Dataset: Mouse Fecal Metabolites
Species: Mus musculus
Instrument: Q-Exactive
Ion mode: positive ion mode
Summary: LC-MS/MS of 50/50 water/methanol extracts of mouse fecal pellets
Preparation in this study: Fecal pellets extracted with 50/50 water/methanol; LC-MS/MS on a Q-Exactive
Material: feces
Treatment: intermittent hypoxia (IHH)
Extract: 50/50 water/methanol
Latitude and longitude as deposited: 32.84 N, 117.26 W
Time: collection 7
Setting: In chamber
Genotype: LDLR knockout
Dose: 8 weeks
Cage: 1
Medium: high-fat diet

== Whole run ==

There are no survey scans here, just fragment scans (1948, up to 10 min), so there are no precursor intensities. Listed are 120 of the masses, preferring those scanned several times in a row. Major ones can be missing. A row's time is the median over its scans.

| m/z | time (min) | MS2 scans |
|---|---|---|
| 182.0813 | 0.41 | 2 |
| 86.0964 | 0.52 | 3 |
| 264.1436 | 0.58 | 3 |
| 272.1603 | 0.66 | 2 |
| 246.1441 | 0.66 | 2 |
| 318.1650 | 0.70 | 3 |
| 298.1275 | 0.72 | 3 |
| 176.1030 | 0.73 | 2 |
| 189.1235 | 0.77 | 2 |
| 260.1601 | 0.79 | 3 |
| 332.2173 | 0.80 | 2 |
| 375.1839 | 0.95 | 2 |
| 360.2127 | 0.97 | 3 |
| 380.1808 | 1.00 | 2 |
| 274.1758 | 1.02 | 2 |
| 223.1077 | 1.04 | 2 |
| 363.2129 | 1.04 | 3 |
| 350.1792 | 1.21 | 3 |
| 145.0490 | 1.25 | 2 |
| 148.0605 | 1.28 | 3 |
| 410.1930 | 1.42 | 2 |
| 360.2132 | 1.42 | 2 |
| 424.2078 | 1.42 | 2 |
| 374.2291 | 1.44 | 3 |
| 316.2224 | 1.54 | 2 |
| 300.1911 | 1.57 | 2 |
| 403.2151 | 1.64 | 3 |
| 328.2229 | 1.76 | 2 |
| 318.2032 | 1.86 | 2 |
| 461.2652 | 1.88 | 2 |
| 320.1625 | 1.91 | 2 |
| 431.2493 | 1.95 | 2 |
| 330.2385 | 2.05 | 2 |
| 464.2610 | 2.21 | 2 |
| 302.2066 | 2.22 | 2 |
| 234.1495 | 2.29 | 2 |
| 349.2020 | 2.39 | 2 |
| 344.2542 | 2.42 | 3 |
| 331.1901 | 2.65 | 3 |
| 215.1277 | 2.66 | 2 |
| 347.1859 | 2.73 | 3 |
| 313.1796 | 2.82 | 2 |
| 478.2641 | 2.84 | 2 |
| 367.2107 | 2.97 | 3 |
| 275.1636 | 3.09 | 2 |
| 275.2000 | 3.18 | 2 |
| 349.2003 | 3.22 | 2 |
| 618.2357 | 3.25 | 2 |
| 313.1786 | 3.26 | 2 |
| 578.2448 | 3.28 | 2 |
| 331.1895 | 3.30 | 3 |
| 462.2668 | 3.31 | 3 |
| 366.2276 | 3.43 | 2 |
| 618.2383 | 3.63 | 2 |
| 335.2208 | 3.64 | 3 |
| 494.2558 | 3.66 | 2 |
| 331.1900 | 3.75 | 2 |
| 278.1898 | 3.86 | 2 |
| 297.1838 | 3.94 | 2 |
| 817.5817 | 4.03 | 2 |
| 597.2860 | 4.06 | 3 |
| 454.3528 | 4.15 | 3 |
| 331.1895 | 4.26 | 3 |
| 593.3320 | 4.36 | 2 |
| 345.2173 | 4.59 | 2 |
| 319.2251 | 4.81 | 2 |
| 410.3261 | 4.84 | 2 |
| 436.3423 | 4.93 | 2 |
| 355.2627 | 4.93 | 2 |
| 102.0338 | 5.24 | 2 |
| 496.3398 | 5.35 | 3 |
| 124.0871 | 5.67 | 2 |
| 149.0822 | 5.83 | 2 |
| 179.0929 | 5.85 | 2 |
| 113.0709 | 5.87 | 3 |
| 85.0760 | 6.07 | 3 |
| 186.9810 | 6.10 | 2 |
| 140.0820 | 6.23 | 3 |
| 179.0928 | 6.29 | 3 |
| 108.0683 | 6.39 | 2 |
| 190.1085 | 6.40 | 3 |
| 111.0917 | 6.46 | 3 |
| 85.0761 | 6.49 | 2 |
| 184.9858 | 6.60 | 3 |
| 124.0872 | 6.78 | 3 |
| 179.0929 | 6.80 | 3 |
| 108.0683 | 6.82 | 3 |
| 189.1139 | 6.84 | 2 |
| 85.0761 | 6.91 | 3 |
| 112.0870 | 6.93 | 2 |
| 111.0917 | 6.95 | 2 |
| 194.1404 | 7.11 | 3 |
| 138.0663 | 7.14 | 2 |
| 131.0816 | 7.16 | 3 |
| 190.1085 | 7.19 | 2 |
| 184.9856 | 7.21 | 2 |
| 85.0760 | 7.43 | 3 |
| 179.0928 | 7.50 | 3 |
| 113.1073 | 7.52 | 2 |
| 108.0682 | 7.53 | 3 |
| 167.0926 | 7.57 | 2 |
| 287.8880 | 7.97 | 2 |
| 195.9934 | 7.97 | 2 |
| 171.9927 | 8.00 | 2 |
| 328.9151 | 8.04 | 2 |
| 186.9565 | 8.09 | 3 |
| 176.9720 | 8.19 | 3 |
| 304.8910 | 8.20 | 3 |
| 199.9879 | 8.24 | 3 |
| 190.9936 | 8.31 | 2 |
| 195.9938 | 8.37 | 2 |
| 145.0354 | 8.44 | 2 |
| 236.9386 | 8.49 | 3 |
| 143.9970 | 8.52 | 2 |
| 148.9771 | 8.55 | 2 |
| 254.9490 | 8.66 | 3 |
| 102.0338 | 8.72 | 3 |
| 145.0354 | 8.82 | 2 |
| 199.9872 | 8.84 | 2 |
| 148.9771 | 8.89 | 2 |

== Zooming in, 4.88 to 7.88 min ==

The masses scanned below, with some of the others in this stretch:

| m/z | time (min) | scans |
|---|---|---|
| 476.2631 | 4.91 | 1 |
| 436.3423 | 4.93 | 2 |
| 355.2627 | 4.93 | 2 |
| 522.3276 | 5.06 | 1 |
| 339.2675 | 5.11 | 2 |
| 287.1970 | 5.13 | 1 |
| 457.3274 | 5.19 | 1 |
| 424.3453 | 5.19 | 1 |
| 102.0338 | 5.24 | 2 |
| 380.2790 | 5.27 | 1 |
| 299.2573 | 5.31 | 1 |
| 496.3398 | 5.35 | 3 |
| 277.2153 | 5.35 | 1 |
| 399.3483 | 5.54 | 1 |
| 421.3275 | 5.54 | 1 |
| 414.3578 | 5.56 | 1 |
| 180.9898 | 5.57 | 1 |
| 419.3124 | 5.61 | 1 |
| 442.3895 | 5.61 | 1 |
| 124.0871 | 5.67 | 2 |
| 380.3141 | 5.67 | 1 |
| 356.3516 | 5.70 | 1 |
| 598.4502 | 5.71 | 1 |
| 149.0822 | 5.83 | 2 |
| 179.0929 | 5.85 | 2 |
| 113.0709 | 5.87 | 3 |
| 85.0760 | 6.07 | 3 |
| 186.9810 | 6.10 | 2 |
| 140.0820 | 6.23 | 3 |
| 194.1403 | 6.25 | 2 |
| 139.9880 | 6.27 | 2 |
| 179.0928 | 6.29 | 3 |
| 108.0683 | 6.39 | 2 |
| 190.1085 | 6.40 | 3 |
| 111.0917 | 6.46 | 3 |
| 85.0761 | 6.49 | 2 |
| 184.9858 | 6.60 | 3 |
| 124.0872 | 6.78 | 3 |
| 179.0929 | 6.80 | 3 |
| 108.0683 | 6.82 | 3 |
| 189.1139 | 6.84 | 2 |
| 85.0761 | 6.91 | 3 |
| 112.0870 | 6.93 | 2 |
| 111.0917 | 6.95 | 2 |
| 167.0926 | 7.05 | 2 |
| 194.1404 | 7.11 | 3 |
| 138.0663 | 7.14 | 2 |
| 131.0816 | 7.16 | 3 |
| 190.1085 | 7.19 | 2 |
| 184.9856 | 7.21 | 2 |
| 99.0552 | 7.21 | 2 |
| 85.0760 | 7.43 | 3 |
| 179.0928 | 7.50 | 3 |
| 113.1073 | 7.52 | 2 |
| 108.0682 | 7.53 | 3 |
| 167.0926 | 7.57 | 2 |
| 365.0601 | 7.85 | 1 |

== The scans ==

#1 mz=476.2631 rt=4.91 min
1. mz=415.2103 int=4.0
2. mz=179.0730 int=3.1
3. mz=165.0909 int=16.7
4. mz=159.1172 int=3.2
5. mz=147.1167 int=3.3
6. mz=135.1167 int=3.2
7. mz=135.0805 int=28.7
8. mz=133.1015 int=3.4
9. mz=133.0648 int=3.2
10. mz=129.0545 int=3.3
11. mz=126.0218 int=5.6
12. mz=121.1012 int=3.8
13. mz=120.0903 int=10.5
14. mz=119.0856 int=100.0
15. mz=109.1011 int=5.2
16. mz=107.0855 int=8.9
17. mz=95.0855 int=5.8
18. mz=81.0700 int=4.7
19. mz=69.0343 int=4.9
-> Formula C25H35N5O3 ([M+Na]+), rings plus double bonds: 11. No structure assigned.
Peaks:
  m/z 165.0909 C10H13O2+
  m/z 135.0805 C9H11O+
  m/z 119.0856 C9H11+
  m/z 109.1011 C8H13+
  m/z 107.0855 C8H11+
  m/z 95.0855 C7H11+
  m/z 81.0700 C6H9+
  m/z 69.0343 C4H5O+

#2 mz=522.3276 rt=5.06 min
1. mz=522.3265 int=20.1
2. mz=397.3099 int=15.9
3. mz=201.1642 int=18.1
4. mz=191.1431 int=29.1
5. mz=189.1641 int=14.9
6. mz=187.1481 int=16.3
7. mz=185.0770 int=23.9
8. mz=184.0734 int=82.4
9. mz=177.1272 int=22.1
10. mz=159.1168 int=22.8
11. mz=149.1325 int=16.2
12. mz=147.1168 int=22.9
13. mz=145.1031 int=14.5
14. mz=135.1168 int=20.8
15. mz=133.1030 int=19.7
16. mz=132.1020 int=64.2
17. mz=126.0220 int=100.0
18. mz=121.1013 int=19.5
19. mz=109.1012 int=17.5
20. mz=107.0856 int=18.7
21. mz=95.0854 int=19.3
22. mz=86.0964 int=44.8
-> By mass alone: 159.1168 C12H15+, 149.1325 C11H17+, 147.1168 C11H15+, 135.1168 C10H15+, 121.1013 C9H13+, 109.1012 C8H13+, 107.0856 C8H11+, 95.0854 C7H11+, 86.0964 C5H12N+.

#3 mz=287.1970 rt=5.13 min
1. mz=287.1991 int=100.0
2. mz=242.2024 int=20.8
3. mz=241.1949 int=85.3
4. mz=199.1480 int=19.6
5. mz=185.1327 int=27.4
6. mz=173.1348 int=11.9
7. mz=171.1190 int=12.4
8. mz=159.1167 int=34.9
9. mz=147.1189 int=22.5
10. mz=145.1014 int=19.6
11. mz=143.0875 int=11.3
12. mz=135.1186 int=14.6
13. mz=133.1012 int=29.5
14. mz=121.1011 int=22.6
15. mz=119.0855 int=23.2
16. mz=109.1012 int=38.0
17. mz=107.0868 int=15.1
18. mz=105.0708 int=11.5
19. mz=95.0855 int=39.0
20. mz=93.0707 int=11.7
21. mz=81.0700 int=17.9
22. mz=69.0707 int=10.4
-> By mass alone: 133.1012 C10H13+, 121.1011 C9H13+, 119.0855 C9H11+, 109.1012 C8H13+, 95.0855 C7H11+, 93.0707 C7H9+, 81.0700 C6H9+, 69.0707 C5H9+.

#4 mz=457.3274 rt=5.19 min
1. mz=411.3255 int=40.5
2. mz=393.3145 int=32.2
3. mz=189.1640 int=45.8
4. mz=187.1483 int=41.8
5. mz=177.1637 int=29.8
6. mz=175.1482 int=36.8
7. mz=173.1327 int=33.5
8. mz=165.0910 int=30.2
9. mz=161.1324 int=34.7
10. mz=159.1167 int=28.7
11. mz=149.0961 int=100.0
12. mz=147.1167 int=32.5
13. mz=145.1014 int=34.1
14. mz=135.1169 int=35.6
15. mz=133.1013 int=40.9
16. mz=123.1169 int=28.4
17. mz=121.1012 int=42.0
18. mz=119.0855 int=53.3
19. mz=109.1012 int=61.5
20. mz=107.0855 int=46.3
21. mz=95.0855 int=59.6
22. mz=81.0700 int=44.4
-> Composition C29H45O4+; not identified further. (p = 1.00).
Peaks:
  m/z 411.3255 C28H43O2+ (CH2O2 lost)
  m/z 393.3145 C28H41O+ (CH2O2 + H2O lost)
  m/z 189.1640 C14H21+
  m/z 187.1483 C14H19+
  m/z 177.1637 C13H21+
  m/z 175.1482 C13H19+
  m/z 173.1327 C13H17+
  m/z 165.0910 C10H13O2+
  m/z 161.1324 C12H17+
  m/z 159.1167 C12H15+
  m/z 149.0961 C10H13O+
  m/z 147.1167 C11H15+
  m/z 145.1014 C11H13+
  m/z 135.1169 C10H15+
  m/z 133.1013 C10H13+
  m/z 123.1169 C9H15+
  m/z 121.1012 C9H13+
  m/z 119.0855 C9H11+
  m/z 109.1012 C8H13+
  m/z 107.0855 C8H11+
  m/z 95.0855 C7H11+
  m/z 81.0700 C6H9+

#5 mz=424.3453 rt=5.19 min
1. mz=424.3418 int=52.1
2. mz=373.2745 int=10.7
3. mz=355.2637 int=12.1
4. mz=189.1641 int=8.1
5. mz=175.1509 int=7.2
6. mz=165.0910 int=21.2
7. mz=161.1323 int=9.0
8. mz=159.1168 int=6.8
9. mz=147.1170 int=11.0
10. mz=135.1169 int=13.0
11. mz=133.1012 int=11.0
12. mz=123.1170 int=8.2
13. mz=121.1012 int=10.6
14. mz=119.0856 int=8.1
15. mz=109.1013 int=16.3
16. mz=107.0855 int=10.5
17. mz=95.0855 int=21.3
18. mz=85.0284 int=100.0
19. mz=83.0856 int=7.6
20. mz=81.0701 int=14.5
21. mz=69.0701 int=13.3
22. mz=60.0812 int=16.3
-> By mass alone: 161.1323 C12H17+, 159.1168 C12H15+, 147.1170 C11H15+, 135.1169 C10H15+, 133.1012 C10H13+, 123.1170 C9H15+, 121.1012 C9H13+, 119.0856 C9H11+, 109.1013 C8H13+, 107.0855 C8H11+, 95.0855 C7H11+, 85.0284 C4H5O2+, 83.0856 C6H11+, 81.0701 C6H9+, 69.0701 C5H9+, 60.0812 C3H10N+. Often a marker: 85.0284 (the acylcarnitine marker); isomers are possible.

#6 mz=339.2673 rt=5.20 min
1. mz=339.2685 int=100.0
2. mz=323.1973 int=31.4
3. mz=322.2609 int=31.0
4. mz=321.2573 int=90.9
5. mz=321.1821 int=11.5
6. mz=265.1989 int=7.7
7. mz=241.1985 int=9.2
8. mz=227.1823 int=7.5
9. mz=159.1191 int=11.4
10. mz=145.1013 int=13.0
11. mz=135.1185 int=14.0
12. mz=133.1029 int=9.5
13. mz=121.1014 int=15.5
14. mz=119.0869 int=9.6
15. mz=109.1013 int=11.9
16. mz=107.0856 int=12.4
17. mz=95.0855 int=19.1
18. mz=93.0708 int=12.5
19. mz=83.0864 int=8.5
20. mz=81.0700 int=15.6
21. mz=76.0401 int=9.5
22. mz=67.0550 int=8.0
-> Composition C24H35O+; not identified further. Possibly formed in the source. (p = 0.92).
Peaks:
  m/z 339.2685 precursor
  m/z 321.2573 C24H33+ (H2O lost)
  m/z 145.1013 C11H13+
  m/z 121.1014 C9H13+
  m/z 109.1013 C8H13+
  m/z 107.0856 C8H11+
  m/z 95.0855 C7H11+
  m/z 93.0708 C7H9+
  m/z 83.0864 C6H11+
  m/z 81.0700 C6H9+
  m/z 67.0550 C5H7+

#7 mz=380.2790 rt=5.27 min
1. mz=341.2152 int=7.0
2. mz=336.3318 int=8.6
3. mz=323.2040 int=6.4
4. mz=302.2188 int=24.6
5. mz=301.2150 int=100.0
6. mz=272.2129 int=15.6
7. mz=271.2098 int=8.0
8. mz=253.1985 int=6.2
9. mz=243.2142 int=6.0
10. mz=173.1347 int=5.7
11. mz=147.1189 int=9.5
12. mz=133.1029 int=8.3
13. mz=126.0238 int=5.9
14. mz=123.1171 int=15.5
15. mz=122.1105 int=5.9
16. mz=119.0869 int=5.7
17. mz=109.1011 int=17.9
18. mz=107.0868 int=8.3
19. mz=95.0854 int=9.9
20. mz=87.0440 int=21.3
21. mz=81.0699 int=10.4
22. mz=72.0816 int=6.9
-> Composition C22H38NO4+; not identified further. (p = 0.98).
Peaks:
  m/z 301.2150 C20H29O2+
  m/z 272.2129 C19H28O+•
  m/z 123.1171 C9H15+
  m/z 109.1011 C8H13+
  m/z 95.0854 C7H11+
  m/z 87.0440 C4H7O2+
  m/z 81.0699 C6H9+
  m/z 72.0816 C4H10N+

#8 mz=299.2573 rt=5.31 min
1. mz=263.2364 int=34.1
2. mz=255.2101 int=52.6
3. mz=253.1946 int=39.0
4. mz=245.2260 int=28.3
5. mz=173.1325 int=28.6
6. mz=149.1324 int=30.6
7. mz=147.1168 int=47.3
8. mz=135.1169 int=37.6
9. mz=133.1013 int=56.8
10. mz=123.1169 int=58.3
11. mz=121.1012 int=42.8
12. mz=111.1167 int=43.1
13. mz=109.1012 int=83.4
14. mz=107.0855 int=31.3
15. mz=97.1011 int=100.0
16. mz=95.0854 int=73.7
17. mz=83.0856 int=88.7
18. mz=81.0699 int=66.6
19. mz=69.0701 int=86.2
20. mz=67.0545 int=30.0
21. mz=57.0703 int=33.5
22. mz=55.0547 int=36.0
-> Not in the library, but it fragments like FA 18:2 offset by +18.0106 = +H2O. Ion formula C18H35O3+. The formula is firmer than the structure.
Peaks:
  m/z 263.2364 C18H31O+ (2 H2O lost)
  m/z 245.2260 C18H29+ (3 H2O lost)
  m/z 149.1324 C11H17+
  m/z 147.1168 C11H15+
  m/z 135.1169 C10H15+
  m/z 133.1013 C10H13+
  m/z 123.1169 C9H15+
  m/z 121.1012 C9H13+
  m/z 111.1167 C8H15+
  m/z 109.1012 C8H13+
  m/z 107.0855 C8H11+
  m/z 97.1011 C7H13+
  m/z 95.0854 C7H11+
  m/z 83.0856 C6H11+
  m/z 81.0699 C6H9+
  m/z 69.0701 C5H9+
  m/z 67.0545 C5H7+
  m/z 57.0703 C4H9+

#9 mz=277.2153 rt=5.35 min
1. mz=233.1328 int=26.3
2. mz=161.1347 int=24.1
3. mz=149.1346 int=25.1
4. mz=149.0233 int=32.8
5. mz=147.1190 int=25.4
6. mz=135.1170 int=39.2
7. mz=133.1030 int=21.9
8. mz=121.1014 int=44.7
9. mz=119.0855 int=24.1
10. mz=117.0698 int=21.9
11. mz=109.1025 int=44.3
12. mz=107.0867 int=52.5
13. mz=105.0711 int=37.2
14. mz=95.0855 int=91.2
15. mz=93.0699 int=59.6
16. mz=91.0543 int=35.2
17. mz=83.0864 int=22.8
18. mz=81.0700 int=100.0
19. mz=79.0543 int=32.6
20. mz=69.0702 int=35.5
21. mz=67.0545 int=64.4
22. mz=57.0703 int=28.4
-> Candidate ion formulas, none certain: C18H29O2+, score 0.21. By mass alone: 135.1170 C10H15+, 121.1014 C9H13+, 119.0855 C9H11+, 117.0698 C9H9+, 95.0855 C7H11+, 93.0699 C7H9+, 91.0543 C7H7+, 83.0864 C6H11+, 81.0700 C6H9+, 79.0543 C6H7+, 69.0702 C5H9+, 67.0545 C5H7+, 57.0703 C4H9+. Often a marker: 91.0543 (benzyl or tropylium); isomers are possible.

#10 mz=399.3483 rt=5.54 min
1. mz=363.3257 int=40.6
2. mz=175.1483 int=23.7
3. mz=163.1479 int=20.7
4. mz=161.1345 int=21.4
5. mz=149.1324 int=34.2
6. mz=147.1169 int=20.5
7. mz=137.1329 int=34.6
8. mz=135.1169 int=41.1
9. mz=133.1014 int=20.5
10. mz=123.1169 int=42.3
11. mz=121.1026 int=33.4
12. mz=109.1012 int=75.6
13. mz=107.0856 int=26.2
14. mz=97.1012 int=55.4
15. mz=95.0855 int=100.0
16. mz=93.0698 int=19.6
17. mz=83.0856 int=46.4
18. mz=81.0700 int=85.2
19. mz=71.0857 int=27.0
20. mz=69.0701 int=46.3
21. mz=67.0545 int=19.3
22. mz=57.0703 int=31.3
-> C24H47O4+; most likely C24H46O4 as [M+H]+. No structure assigned. (p = 0.84).
Candidates for C24H46O4 [M+H]+, with the chance of each:
  0.07 Dilauroyl peroxide, CCCCCCCCCCCC(=O)OOC(=O)CCCCCCCCCCC
  0.04 CCCCCCCCCCCCCCCCC(C)(O)CC1(C)OC(=O)CC1O
  0.89 something else
Peaks:
  m/z 363.3257 C24H43O2+ (2 H2O lost)
  m/z 175.1483 C13H19+
  m/z 163.1479 C12H19+
  m/z 149.1324 C11H17+
  m/z 147.1169 C11H15+
  m/z 137.1329 C10H17+
  m/z 135.1169 C10H15+
  m/z 133.1014 C10H13+
  m/z 123.1169 C9H15+
  m/z 109.1012 C8H13+
  m/z 107.0856 C8H11+
  m/z 97.1012 C7H13+
  m/z 95.0855 C7H11+
  m/z 93.0698 C7H9+
  m/z 83.0856 C6H11+
  m/z 81.0700 C6H9+
  m/z 71.0857 C5H11+
  m/z 69.0701 C5H9+
  m/z 67.0545 C5H7+
  m/z 57.0703 C4H9+

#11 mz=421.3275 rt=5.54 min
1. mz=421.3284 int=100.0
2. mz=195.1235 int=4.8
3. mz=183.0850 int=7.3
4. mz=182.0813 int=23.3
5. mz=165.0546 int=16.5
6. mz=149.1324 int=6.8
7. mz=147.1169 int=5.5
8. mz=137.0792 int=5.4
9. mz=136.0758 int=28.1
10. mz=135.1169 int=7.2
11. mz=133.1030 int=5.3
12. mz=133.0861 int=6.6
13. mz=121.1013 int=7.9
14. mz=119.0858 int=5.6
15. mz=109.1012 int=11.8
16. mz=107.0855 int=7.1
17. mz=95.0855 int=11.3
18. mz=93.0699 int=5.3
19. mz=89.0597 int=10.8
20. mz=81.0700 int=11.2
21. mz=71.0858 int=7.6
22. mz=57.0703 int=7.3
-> Comes out with scan 10, and together they fit one molecule, C24H46O4, as [M+H]+ there and [M+Na]+ here. That would make the ion C24H46NaO4+.
Peaks:
  m/z 421.3284 precursor
  m/z 149.1324 C11H17+
  m/z 147.1169 C11H15+
  m/z 135.1169 C10H15+
  m/z 121.1013 C9H13+
  m/z 119.0858 C9H11+
  m/z 109.1012 C8H13+
  m/z 107.0855 C8H11+
  m/z 95.0855 C7H11+
  m/z 93.0699 C7H9+
  m/z 81.0700 C6H9+
  m/z 71.0858 C5H11+
  m/z 57.0703 C4H9+

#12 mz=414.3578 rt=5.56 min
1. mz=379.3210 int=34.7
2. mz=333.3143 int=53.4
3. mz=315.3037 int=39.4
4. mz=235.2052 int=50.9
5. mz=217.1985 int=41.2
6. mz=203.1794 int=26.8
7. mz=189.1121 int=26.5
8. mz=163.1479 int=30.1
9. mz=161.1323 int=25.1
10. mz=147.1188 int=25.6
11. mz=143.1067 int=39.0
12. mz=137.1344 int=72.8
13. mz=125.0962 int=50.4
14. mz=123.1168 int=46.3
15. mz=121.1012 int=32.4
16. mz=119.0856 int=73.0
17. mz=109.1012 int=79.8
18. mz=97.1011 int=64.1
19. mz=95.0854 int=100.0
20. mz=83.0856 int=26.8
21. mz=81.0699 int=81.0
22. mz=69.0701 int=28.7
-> C24H48NO4+; most likely C24H44O4 as [M+NH4]+. No structure assigned. (p = 0.94).
Peaks:
  m/z 379.3210 C24H43O3+ (H2O + NH3 lost)
  m/z 333.3143 C23H41O+
  m/z 315.3037 C23H39+
  m/z 203.1794 C15H23+
  m/z 189.1121 C9H17O4+
  m/z 163.1479 C12H19+
  m/z 161.1323 C12H17+
  m/z 143.1067 C8H15O2+
  m/z 125.0962 C8H13O+
  m/z 123.1168 C9H15+
  m/z 121.1012 C9H13+
  m/z 119.0856 C9H11+
  m/z 109.1012 C8H13+
  m/z 97.1011 C7H13+
  m/z 95.0854 C7H11+
  m/z 83.0856 C6H11+
  m/z 81.0699 C6H9+
  m/z 69.0701 C5H9+

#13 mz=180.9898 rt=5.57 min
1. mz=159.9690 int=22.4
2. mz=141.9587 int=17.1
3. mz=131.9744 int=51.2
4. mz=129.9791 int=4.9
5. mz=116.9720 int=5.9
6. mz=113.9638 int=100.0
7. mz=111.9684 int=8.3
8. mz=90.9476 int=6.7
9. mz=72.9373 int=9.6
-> Reads as inorganic or metal-containing ion. (p = 0.80)

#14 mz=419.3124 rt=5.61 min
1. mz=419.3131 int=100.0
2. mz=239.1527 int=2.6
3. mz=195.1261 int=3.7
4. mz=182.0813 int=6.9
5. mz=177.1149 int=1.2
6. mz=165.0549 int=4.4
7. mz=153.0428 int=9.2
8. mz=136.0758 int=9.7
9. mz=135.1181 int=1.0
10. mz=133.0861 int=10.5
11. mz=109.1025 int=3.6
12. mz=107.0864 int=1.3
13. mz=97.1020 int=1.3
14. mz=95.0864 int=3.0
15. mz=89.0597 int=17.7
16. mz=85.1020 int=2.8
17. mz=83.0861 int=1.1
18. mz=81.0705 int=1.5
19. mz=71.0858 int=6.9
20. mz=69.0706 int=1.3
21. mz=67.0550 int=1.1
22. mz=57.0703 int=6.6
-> Appears at about the same time as scan 12, and together they fit one molecule, C24H44O4, as [M+NH4]+ there and [M+Na]+ here. The ion is then C24H44NaO4+.
Peaks:
  m/z 419.3131 precursor
  m/z 107.0864 C8H11+
  m/z 97.1020 C7H13+
  m/z 95.0864 C7H11+
  m/z 85.1020 C6H13+
  m/z 83.0861 C6H11+
  m/z 81.0705 C6H9+
  m/z 71.0858 C5H11+
  m/z 69.0706 C5H9+
  m/z 67.0550 C5H7+
  m/z 57.0703 C4H9+

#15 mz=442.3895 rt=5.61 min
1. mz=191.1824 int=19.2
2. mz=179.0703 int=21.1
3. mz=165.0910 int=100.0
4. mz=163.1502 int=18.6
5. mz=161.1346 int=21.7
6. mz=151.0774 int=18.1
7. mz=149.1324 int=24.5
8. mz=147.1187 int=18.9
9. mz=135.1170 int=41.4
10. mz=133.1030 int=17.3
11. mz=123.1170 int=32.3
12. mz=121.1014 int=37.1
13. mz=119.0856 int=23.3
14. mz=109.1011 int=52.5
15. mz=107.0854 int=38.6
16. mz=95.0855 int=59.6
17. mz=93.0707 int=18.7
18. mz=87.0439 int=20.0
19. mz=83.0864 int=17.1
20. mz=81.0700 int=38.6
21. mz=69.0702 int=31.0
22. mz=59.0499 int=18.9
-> Ion formula probably C26H52NO4+. (p = 0.59).
Peaks:
  m/z 165.0910 C10H13O2+
  m/z 149.1324 C11H17+
  m/z 135.1170 C10H15+
  m/z 123.1170 C9H15+
  m/z 121.1014 C9H13+
  m/z 119.0856 C9H11+
  m/z 109.1011 C8H13+
  m/z 107.0854 C8H11+
  m/z 95.0855 C7H11+
  m/z 93.0707 C7H9+
  m/z 87.0439 C4H7O2+
  m/z 83.0864 C6H11+
  m/z 81.0700 C6H9+
  m/z 69.0702 C5H9+
  m/z 59.0499 C3H7O+

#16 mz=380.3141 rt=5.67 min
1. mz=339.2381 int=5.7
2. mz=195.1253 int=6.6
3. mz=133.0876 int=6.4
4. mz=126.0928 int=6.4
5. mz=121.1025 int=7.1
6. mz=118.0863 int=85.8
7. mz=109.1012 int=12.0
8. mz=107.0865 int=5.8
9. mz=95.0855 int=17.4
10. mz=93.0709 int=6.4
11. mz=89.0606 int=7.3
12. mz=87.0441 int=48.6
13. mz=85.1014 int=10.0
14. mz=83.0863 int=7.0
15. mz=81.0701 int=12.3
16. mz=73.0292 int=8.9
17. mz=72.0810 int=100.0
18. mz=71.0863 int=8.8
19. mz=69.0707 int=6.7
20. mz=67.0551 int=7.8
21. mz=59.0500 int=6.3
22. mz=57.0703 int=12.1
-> Tentative: FA 18:2 amide of norvaline (C23H41NO3, [M+H]+). The chain is known only by its carbons and double bonds. Compound class: N-acyl amide.
Peaks:
  m/z 118.0863 C5H12NO2+
  m/z 109.1012 C8H13+
  m/z 107.0865 C8H11+
  m/z 95.0855 C7H11+
  m/z 93.0709 C7H9+
  m/z 87.0441 C4H7O2+
  m/z 85.1014 C6H13+
  m/z 83.0863 C6H11+
  m/z 81.0701 C6H9+
  m/z 72.0810 C4H10N+
  m/z 71.0863 C5H11+
  m/z 69.0707 C5H9+
  m/z 67.0551 C5H7+
  m/z 57.0703 C4H9+

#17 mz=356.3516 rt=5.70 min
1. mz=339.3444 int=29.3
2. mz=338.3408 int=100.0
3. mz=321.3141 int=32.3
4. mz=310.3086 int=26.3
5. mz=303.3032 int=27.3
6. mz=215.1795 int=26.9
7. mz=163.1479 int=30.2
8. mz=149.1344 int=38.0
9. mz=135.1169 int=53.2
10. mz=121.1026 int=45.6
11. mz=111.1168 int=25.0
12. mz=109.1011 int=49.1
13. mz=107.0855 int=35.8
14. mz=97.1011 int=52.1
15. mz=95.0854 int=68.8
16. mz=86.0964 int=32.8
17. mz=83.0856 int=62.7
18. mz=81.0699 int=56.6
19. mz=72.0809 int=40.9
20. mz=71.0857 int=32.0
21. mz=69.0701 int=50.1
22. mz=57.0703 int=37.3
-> C22H46NO2+; most likely C22H45NO2 as [M+H]+. No structure assigned. (p = 0.82). Class: Fatty Acyls.
Peaks:
  m/z 338.3408 C22H44NO+ (H2O lost)
  m/z 321.3141 C22H41O+ (H2O + NH3 lost)
  m/z 310.3086 C20H40NO+ (C2H6O lost)
  m/z 303.3032 C22H39+ (2 H2O + NH3 lost)
  m/z 163.1479 C12H19+
  m/z 135.1169 C10H15+
  m/z 111.1168 C8H15+
  m/z 109.1011 C8H13+
  m/z 107.0855 C8H11+
  m/z 97.1011 C7H13+
  m/z 95.0854 C7H11+
  m/z 86.0964 C5H12N+
  m/z 83.0856 C6H11+
  m/z 81.0699 C6H9+
  m/z 72.0809 C4H10N+
  m/z 71.0857 C5H11+
  m/z 69.0701 C5H9+
  m/z 57.0703 C4H9+

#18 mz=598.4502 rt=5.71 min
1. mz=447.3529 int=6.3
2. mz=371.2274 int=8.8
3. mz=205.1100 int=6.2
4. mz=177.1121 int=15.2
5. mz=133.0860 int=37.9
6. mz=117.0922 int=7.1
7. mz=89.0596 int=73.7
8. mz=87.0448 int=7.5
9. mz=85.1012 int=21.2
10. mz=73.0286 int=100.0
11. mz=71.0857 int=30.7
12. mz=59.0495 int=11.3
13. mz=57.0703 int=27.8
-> C30H64NO10+; most likely C30H60O10 as [M+NH4]+. No structure assigned. (p = 0.99). Class: Carboxylic acids and derivatives.
Candidates for C30H60O10 [M+NH4]+, with the chance of each:
  0.18 CCCCCCCCCCCCCOCCOCCOCCOCCOCCOCCOCCOCCOC=O (in silico)
  0.04 CCCCCCCCCCCCCOCCOCCOCCOCCOCCOCCOCCOCCC(=O)O
  0.78 something else
Peaks:
  m/z 371.2274 C16H35O9+
  m/z 177.1121 C8H17O4+
  m/z 133.0860 C6H13O3+
  m/z 89.0596 C4H9O2+
  m/z 87.0448 C4H7O2+
  m/z 85.1012 C6H13+
  m/z 73.0286 C3H5O2+
  m/z 71.0857 C5H11+
  m/z 59.0495 C3H7O+
  m/z 57.0703 C4H9+

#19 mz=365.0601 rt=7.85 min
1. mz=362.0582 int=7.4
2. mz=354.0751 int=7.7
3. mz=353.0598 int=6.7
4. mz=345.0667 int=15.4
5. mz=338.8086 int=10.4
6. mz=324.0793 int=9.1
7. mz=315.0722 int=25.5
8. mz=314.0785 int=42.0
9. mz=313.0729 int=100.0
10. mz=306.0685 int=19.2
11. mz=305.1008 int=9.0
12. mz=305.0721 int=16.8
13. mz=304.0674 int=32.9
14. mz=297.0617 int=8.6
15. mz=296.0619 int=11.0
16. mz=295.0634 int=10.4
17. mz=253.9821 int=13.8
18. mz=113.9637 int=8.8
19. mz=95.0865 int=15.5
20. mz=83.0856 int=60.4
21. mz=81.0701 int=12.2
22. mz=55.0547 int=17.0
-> By mass alone: 95.0865 C7H11+, 83.0856 C6H11+, 81.0701 C6H9+, 55.0547 C4H7+.

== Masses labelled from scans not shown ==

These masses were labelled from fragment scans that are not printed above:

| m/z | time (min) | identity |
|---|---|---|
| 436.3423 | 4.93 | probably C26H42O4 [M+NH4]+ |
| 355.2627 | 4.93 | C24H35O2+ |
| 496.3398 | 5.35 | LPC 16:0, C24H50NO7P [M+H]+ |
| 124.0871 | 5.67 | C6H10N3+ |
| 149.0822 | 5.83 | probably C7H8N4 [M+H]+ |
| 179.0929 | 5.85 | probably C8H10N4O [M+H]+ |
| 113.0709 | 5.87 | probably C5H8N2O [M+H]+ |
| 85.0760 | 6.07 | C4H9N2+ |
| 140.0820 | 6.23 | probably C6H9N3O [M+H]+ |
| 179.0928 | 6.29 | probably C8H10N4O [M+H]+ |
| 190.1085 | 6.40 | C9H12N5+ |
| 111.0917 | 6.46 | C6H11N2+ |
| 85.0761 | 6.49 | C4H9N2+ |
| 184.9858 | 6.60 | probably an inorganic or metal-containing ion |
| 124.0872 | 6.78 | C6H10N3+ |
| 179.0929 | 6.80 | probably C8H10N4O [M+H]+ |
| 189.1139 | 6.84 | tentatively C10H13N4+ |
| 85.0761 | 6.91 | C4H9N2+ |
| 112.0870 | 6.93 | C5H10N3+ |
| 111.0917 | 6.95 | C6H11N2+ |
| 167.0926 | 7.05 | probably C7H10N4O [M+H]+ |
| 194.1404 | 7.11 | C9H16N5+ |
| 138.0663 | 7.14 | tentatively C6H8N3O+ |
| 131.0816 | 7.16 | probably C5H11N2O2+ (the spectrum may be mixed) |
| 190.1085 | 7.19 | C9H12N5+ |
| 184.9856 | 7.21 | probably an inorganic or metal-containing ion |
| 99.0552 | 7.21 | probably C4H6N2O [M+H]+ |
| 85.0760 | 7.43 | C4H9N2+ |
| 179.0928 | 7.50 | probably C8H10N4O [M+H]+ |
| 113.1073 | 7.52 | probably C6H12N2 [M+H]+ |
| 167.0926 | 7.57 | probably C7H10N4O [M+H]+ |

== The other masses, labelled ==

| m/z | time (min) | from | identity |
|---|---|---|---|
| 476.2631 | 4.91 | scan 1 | probably C25H35N5O3 [M+Na]+ |
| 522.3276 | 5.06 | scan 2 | unlabelled |
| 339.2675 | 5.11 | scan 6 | C24H35O+ |
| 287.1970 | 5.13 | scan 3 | unlabelled |
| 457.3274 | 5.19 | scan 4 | C29H45O4+ |
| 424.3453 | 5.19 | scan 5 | unlabelled |
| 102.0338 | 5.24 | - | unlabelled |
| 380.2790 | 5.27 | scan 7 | C22H38NO4+ |
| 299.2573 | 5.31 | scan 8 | C18H35O3+ |
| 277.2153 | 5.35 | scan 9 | unlabelled |
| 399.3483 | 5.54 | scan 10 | probably C24H46O4 [M+H]+ |
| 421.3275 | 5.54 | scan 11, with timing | probably [M+Na]+ of the molecule that gives 399.3483 (C24H46O4) |
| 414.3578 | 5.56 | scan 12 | probably C24H44O4 [M+NH4]+ |
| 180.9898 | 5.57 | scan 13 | probably an inorganic or metal-containing ion |
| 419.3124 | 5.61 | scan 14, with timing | probably [M+Na]+ of the molecule that gives 414.3578 (C24H44O4) |
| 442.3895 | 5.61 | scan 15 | tentatively C26H52NO4+ |
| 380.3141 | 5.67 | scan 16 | tentatively FA 18:2 amide of norvaline or an isomer, C23H41NO3 [M+H]+ |
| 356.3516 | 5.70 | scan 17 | probably C22H45NO2 [M+H]+ |
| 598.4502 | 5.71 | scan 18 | probably C30H60O10 [M+NH4]+ |
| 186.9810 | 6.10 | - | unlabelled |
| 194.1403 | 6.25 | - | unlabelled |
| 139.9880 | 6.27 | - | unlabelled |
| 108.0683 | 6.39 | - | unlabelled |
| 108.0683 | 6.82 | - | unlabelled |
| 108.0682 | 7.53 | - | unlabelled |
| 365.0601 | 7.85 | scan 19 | unlabelled |

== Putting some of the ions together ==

- At 5.54 min, 2 masses probably come from one molecule, C24H46O4: 399.3483 [M+H]+ and 421.3275 [M+Na]+.
- At 5.56 min, 2 masses probably come from one molecule, C24H44O4: 414.3578 [M+NH4]+ and 419.3124 [M+Na]+.